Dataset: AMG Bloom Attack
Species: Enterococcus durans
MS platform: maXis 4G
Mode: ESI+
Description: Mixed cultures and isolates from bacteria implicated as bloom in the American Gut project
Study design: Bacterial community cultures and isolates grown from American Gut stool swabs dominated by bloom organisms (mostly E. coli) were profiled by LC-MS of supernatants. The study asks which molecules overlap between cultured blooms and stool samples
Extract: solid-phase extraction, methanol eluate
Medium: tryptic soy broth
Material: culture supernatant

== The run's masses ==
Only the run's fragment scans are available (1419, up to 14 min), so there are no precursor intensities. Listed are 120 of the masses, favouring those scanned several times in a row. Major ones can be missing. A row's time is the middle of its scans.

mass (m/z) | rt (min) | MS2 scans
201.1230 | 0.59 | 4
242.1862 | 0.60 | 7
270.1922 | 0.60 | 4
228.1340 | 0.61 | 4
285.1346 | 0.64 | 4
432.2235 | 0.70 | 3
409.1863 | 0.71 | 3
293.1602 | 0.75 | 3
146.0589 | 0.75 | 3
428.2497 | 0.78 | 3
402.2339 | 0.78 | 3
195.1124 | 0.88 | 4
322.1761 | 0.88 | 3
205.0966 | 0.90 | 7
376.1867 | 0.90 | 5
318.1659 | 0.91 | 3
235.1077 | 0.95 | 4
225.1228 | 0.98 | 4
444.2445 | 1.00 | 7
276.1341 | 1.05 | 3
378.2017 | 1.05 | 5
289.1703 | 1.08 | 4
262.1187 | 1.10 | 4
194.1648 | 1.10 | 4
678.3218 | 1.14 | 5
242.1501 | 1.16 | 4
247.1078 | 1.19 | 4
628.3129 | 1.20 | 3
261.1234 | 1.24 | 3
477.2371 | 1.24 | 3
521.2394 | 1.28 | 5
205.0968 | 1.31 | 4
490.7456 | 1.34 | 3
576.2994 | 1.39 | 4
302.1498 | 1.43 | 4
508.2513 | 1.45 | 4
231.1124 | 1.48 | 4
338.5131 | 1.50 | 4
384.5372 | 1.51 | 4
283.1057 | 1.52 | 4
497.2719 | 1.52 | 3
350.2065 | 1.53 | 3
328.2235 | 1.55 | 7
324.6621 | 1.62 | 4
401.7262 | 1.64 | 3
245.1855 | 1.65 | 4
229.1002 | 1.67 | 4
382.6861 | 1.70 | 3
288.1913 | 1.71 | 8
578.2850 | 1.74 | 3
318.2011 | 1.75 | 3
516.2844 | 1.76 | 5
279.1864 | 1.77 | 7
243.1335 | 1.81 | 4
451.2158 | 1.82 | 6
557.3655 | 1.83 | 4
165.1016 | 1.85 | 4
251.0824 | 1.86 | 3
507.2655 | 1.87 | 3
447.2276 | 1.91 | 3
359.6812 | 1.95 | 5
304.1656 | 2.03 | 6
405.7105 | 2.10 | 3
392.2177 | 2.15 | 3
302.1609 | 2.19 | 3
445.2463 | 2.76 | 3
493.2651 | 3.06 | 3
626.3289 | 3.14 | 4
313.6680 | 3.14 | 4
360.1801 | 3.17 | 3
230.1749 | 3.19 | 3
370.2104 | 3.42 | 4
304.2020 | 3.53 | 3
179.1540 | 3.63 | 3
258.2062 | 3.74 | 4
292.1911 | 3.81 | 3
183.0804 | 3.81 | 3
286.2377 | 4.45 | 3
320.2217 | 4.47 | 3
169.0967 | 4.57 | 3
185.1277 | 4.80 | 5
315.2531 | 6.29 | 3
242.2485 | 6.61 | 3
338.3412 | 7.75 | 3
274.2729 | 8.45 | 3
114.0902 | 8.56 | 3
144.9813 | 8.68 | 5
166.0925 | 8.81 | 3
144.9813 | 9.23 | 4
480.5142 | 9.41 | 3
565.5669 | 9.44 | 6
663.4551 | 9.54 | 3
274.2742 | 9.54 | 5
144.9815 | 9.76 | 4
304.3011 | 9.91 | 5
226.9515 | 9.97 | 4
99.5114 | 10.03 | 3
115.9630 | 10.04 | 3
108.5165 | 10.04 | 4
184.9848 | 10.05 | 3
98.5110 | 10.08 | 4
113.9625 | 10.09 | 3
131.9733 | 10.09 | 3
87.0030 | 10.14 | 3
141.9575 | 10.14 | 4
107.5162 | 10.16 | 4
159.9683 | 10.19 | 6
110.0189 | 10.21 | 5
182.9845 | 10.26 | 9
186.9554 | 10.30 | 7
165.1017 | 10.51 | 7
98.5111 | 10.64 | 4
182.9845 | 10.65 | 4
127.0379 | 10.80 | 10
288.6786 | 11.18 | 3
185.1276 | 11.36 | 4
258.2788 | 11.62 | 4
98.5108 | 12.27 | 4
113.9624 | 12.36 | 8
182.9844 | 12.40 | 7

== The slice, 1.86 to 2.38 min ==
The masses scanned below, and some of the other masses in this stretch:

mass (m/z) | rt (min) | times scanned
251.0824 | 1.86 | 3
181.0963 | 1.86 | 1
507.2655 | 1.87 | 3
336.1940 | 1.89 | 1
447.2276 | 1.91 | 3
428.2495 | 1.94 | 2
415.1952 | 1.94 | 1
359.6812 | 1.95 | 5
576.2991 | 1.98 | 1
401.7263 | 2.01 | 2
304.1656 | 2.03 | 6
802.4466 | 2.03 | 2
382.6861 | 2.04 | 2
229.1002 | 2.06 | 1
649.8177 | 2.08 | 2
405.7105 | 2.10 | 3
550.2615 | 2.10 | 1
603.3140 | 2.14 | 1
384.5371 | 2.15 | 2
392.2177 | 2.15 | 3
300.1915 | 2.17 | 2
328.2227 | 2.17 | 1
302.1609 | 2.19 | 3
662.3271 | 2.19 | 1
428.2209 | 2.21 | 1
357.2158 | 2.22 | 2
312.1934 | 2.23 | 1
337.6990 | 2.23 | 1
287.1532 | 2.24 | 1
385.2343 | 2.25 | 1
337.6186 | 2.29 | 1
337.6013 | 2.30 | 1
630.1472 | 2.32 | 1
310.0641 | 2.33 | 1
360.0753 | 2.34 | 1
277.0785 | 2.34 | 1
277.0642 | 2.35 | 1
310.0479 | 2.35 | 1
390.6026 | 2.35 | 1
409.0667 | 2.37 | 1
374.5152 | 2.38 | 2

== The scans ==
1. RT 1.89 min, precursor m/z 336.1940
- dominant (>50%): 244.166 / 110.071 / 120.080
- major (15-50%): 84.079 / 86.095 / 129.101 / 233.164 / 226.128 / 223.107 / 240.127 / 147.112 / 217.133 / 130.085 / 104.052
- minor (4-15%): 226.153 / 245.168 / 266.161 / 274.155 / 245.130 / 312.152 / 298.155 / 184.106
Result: Tentatively Leu-Phe-Gly, CC(C)CC(N)C(=O)NC(Cc1ccccc1)C(=O)NCC(=O)O or a related isomer (C17H25N3O4, [M+H]+). Estimated probability 0.51. Class: Polypeptides. A better scan would help confirm this.
Chance of each structure for C17H25N3O4 [M+H]+:
- Leu-Phe-Gly, CC(C)CC(N)C(=O)NC(Cc1ccccc1)C(=O)NCC(=O)O 0.31
- Ile-Phe-Gly, CCC(C)C(N)C(=O)NC(Cc1ccccc1)C(=O)NCC(=O)O 0.05
- something else 0.64
Peak assignments:
- 84.079 C5H10N+
- 86.095 C5H12N+
- 110.071 C5H8N3+
- 120.080 C8H10N+
- 129.101 C6H13N2O+
- 130.085 C6H12NO2+
- 147.112 C6H15N2O2+
- 184.106 C8H14N3O2+
- 217.133 C13H17N2O+
- 223.107 C11H15N2O3+
- 226.153 C11H20N3O2+
- 233.164 C14H21N2O+
- 274.155 C15H20N3O2+ (loss of C2H6O2)

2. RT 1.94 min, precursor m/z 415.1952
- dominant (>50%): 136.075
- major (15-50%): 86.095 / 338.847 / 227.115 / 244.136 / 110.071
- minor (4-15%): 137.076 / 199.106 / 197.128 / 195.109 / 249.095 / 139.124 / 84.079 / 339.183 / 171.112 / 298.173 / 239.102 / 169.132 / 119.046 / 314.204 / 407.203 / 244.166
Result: C19H28N4NaO5+; most likely C19H28N4O5 as [M+Na]+. No structure assigned. This ion alone may not settle the call. Estimated probability 0.82.
Peak assignments:
- 84.079 C5H10N+
- 86.095 C5H12N+
- 110.071 C5H8N3+
- 136.075 C8H10NO+
- 139.124 C8H15N2+
- 171.112 C8H15N2O2+
- 339.183 C19H23N4O2+

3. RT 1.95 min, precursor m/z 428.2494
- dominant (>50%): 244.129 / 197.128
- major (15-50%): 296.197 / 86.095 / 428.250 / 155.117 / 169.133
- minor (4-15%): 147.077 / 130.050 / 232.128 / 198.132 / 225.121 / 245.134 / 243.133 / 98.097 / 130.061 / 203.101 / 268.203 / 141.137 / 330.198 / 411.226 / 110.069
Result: C19H34N5O6+; most likely C19H33N5O6 as [M+H]+. No structure assigned. Estimated probability 0.80.
Peak assignments:
- 86.095 C5H12N+
- 98.097 C6H12N+
- 110.069 C5H8N3+
- 130.050 C5H8NO3+
- 130.061 C4H8N3O2+
- 141.137 C8H17N2+
- 147.077 C5H11N2O3+
- 155.117 C8H15N2O+
- 169.133 C9H17N2O+
- 197.128 C10H17N2O2+
- 203.101 C8H15N2O4+
- 225.121 C11H17N2O3+
- 232.128 C9H18N3O4+
- 243.133 C11H19N2O4+
- 244.129 C10H18N3O4+
- 268.203 C14H26N3O2+
- 296.197 C15H26N3O3+
- 330.198 C15H28N3O5+ (loss of C4H6N2O)
- 411.226 C19H31N4O6+ (loss of NH3)
- 428.250 C19H34N5O6+ (precursor)

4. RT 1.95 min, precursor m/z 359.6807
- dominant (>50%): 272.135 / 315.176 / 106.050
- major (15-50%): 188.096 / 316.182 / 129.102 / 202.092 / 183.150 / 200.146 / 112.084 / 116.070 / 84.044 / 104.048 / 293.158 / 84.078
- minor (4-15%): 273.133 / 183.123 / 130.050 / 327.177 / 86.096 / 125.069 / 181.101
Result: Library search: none. Formula: undetermined. Small ions: 116.070 C5H10NO2+, 86.096 C5H12N+.

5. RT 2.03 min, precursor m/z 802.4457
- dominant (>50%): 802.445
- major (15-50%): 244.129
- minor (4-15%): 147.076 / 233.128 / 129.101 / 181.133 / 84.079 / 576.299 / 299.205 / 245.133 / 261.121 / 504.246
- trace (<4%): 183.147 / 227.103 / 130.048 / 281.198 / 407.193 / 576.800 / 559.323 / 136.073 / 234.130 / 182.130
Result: Tentatively CC(NC(=O)C(N)CCCCN)C(=O)NC(C(=O)N1CCCC1C(=O)NC(Cc1ccc(O)cc1)C(=O)N1CCCC1C(=O)NC(CCC(N)=O)C(=O)O)C(C)C or a related isomer (C38H59N9O10, [M+H]+). Estimated probability 0.56.
Peak assignments:
- 84.079 C5H10N+
- 129.101 C6H13N2O+
- 147.076 C5H11N2O3+
- 181.133 C10H17N2O+
- 233.128 C13H17N2O2+
- 802.445 C38H60N9O10+ (precursor)

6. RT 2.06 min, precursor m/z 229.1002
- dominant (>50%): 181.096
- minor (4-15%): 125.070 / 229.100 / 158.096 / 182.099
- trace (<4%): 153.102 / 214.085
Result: Tentatively cyclo(methionylpropyl), CSCCC1NC(=O)C2CCCN2C1=O or a related isomer (C10H16N2O2S, [M+H]+). Estimated probability 0.59.
Peak assignments:
- 125.070 C6H9N2O+
- 181.096 C9H13N2O2+ (loss of CH4S)
- 229.100 C10H17N2O2S+ (precursor)

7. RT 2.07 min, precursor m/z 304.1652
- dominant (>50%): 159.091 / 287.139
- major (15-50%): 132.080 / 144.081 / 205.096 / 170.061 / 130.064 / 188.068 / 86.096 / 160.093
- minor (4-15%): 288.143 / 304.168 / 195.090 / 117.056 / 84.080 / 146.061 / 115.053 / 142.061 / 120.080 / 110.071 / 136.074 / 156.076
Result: Tentatively tryptophylvaline, CC(C)C(NC(=O)C(N)Cc1c[nH]c2ccccc12)C(=O)O or a related isomer (C16H21N3O3, [M+H]+). Estimated probability 0.56. Class: Carboxylic acids and derivatives.
Peak assignments:
- 84.080 C5H10N+
- 86.096 C5H12N+
- 110.071 C5H8N3+
- 115.053 C9H7+
- 120.080 C8H10N+
- 130.064 C9H8N+
- 132.080 C9H10N+
- 136.074 C8H10NO+
- 142.061 C5H8N3O2+
- 144.081 C10H10N+
- 156.076 C6H10N3O2+
- 159.091 C10H11N2+
- 170.061 C11H8NO+
- 188.068 C11H10NO2+
- 195.090 C13H11N2+
- 205.096 C11H13N2O2+ (loss of C5H9NO)
- 287.139 C16H19N2O3+ (loss of NH3)

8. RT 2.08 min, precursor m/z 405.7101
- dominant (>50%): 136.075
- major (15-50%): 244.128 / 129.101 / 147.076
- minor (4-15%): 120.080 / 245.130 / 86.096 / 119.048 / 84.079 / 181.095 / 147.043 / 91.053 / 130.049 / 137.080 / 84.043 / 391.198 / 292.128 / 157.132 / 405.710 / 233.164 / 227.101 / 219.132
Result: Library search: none. Formula: undetermined. Small ions: 86.096 C5H12N+, 84.079 C5H10N+.

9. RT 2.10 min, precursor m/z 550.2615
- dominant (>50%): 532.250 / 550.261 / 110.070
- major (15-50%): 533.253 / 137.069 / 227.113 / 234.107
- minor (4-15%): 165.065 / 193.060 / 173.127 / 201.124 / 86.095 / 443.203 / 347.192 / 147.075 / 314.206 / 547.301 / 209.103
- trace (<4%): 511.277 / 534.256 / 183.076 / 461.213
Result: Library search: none. Ranked ion formulas (unconfirmed): C23H40N3O12+ 0.19. Mass differences fit H2O to 532.250. Small ions: 86.095 C5H12N+.

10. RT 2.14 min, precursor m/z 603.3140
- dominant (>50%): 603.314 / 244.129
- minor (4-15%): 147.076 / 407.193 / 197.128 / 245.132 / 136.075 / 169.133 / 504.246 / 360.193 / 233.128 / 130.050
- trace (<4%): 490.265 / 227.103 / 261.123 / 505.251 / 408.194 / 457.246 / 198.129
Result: [M+H]+ of C29H42N6O8; probably CC(C)C(N)C(=O)N1CCCC1C(=O)NC(Cc1ccc(O)cc1)C(=O)N1CCCC1C(=O)NC(CCC(N)=O)C(=O)O or a near isomer. Estimated probability 0.77. Class: Polypeptides.
Peak assignments:
- 130.050 C5H8NO3+
- 136.075 C8H10NO+
- 147.076 C5H11N2O3+
- 169.133 C9H17N2O+
- 197.128 C10H17N2O2+
- 233.128 C13H17N2O2+
- 244.129 C10H18N3O4+
- 261.123 C14H17N2O3+
- 490.265 C24H36N5O6+
- 603.314 C29H43N6O8+ (precursor)

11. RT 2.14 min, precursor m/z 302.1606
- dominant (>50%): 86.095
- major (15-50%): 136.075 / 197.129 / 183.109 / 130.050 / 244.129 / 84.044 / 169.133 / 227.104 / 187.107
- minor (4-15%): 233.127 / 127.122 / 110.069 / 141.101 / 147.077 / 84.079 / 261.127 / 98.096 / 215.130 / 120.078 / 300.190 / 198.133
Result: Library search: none. Ranked ion formulas (unconfirmed): C15H20N5O2+ 0.21. Small ions: 127.122 C7H15N2+, 98.096 C6H12N+, 86.095 C5H12N+, 84.079 C5H10N+. Commonly read as 86.095 (leucine or isoleucine immonium), though other structures fit.

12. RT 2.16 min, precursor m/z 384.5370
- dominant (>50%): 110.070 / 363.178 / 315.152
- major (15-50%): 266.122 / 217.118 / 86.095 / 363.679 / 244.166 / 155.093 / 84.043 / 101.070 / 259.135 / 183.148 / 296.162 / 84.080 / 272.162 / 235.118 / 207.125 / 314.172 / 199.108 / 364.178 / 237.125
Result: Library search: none. Formula: undetermined. Small ions: 101.070 C4H9N2O+, 86.095 C5H12N+, 84.080 C5H10N+. Commonly read as 86.095 (leucine or isoleucine immonium), 84.080 (lysine or pipecolate immonium), though other structures fit.

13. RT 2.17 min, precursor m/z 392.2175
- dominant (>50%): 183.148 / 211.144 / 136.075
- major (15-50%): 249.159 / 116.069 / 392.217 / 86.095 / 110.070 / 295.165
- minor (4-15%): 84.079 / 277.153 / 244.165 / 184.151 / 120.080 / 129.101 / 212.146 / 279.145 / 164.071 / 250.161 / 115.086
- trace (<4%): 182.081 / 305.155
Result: Tentatively Pro-Leu-Tyr, CC(C)CC(NC(=O)C1CCCN1)C(=O)NC(Cc1ccc(O)cc1)C(=O)O or a related isomer (C20H29N3O5, [M+H]+). Estimated probability 0.51.
Chance of each structure for C20H29N3O5 [M+H]+:
- Pro-Leu-Tyr, CC(C)CC(NC(=O)C1CCCN1)C(=O)NC(Cc1ccc(O)cc1)C(=O)O 0.13
- Pro-Ile-Tyr, CCC(C)C(NC(=O)C1CCCN1)C(=O)NC(Cc1ccc(O)cc1)C(=O)O 0.07
- something else 0.80
Peak assignments:
- 84.079 C5H10N+
- 86.095 C5H12N+
- 110.070 C5H8N3+
- 115.086 C5H11N2O+
- 116.069 C5H10NO2+
- 120.080 C8H10N+
- 129.101 C6H13N2O+
- 136.075 C8H10NO+
- 164.071 C9H10NO2+
- 183.148 C10H19N2O+
- 211.144 C11H19N2O2+
- 244.165 C11H22N3O3+
- 249.159 C14H21N2O2+
- 277.153 C15H21N2O3+
- 295.165 C15H23N2O4+ (loss of C5H7NO)
- 392.217 C20H30N3O5+ (precursor)

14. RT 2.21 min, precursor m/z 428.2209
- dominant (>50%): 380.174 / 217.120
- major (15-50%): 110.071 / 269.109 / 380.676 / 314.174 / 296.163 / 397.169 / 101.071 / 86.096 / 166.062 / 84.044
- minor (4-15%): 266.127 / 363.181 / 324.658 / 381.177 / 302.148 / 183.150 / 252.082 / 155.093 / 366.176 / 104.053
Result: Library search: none. Formula: undetermined. Small ions: 101.071 C4H9N2O+, 86.096 C5H12N+. Commonly read as 86.096 (leucine or isoleucine immonium), though other structures fit.

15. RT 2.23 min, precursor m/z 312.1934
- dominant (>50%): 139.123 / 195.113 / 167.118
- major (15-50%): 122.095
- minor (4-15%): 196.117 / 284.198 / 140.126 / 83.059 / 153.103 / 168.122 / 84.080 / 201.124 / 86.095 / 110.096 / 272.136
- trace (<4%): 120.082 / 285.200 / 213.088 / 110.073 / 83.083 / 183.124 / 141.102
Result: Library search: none. Formula: undetermined. Mass differences fit CO to 284.198. Small ions: 153.103 C8H13N2O+, 139.123 C8H15N2+, 86.095 C5H12N+, 84.080 C5H10N+.

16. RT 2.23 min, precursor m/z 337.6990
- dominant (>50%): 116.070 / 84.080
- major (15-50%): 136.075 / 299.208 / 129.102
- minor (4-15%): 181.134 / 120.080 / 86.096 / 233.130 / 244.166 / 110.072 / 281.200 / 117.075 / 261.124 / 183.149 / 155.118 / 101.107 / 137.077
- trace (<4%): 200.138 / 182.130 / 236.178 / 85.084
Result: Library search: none. Formula: undetermined. Small ions: 120.080 C8H10N+, 116.070 C5H10NO2+, 86.096 C5H12N+, 84.080 C5H10N+. Commonly read as 84.080 (lysine or pipecolate immonium), though other structures fit.

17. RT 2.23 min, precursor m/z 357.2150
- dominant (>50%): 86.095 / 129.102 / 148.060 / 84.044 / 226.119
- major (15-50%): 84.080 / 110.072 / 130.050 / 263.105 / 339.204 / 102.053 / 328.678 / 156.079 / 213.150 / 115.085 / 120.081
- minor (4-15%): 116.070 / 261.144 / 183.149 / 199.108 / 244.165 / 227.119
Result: C16H29N4O5+; most likely C16H28N4O5 as [M+H]+. No structure assigned. Estimated probability 0.82.
Peak assignments:
- 84.044 C4H6NO+
- 84.080 C5H10N+
- 86.095 C5H12N+
- 110.072 C5H8N3+
- 115.085 C5H11N2O+
- 116.070 C5H10NO2+
- 120.081 C8H10N+
- 129.102 C6H13N2O+
- 130.050 C5H8NO3+
- 148.060 C5H10NO4+
- 156.079 C11H10N+
- 183.149 C10H19N2O+
- 199.108 C9H15N2O3+
- 226.119 C10H16N3O3+
- 227.119 C14H15N2O+
- 244.165 C11H22N3O3+
- 261.144 C11H21N2O5+ (loss of C5H8N2)
- 339.204 C16H27N4O4+ (loss of H2O)

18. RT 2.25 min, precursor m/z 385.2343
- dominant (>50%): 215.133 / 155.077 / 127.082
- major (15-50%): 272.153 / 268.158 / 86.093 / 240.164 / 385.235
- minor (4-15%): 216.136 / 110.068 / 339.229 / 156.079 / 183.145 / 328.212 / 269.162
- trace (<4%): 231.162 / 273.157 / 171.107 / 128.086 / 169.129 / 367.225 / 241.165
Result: Tentative composition C19H33N2O6+. This spectrum alone may not be enough to confirm it. Much of the strong signal is not assigned to this ion.

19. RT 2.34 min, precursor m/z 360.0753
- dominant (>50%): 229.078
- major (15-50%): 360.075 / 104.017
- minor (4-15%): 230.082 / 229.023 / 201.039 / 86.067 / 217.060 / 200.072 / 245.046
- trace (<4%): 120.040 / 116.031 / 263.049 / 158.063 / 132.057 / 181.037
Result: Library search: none. Formula: undetermined.

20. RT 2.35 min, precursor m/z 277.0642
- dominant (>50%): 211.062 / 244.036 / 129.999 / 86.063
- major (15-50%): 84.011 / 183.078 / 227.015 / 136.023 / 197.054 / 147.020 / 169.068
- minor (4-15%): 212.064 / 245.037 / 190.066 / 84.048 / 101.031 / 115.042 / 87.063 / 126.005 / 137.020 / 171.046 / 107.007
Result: Reads as calcium adduct ion (CaC9H19NO4S+). Estimated probability 0.57.

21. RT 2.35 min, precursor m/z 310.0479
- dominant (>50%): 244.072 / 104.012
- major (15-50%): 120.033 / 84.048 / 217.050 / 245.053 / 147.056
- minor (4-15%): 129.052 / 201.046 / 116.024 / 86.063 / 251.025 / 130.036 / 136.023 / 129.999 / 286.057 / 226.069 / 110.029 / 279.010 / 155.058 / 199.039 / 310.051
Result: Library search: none. Ranked ion formulas (unconfirmed): C12H12N3O5S+ 0.10.

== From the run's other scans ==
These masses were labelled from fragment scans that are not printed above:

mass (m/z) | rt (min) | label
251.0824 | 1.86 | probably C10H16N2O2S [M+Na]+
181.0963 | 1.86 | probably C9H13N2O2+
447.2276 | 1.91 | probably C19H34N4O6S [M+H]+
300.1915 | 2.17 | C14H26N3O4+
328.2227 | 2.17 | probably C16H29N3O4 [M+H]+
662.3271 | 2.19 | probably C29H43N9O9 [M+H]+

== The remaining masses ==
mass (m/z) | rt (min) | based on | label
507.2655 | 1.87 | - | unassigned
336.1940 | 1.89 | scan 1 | tentatively Leu-Phe-Gly or an isomer, C17H25N3O4 [M+H]+
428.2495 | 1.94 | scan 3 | probably C19H33N5O6 [M+H]+
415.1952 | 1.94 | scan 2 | probably C19H28N4O5 [M+Na]+
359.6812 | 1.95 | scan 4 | unassigned
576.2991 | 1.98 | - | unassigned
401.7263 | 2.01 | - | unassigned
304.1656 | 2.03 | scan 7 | tentatively tryptophylvaline or an isomer, C16H21N3O3 [M+H]+
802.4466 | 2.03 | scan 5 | tentatively CC(NC(=O)C(N)CCCCN)C(=O)NC(C(=O)N1CCCC1C(=O)NC(Cc1ccc(O)cc1)C(=O)N1CCCC1C(=O)NC(CCC(N)=O)C(=O)O)C(C)C or an isomer, C38H59N9O10 [M+H]+
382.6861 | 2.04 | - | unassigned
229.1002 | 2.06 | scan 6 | tentatively cyclo(methionylpropyl) or an isomer, C10H16N2O2S [M+H]+
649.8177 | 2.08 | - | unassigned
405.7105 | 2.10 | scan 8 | unassigned
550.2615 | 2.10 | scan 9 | unassigned
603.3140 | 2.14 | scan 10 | likely CC(C)C(N)C(=O)N1CCCC1C(=O)NC(Cc1ccc(O)cc1)C(=O)N1CCCC1C(=O)NC(CCC(N)=O)C(=O)O or an isomer, C29H42N6O8 [M+H]+
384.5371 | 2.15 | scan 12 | unassigned
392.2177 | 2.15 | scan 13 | tentatively Pro-Leu-Tyr or an isomer, C20H29N3O5 [M+H]+
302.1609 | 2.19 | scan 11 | unassigned
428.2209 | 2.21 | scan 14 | unassigned
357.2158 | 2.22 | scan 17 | probably C16H28N4O5 [M+H]+
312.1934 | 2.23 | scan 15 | unassigned
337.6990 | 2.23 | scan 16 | unassigned
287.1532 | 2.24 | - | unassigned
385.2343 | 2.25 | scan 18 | tentatively C19H33N2O6+ (the spectrum may be mixed)
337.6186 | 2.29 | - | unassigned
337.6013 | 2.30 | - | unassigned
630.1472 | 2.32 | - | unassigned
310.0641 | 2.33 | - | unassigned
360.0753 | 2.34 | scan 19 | unassigned
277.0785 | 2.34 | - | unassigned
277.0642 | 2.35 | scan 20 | probably a calcium adduct ion
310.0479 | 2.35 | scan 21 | unassigned
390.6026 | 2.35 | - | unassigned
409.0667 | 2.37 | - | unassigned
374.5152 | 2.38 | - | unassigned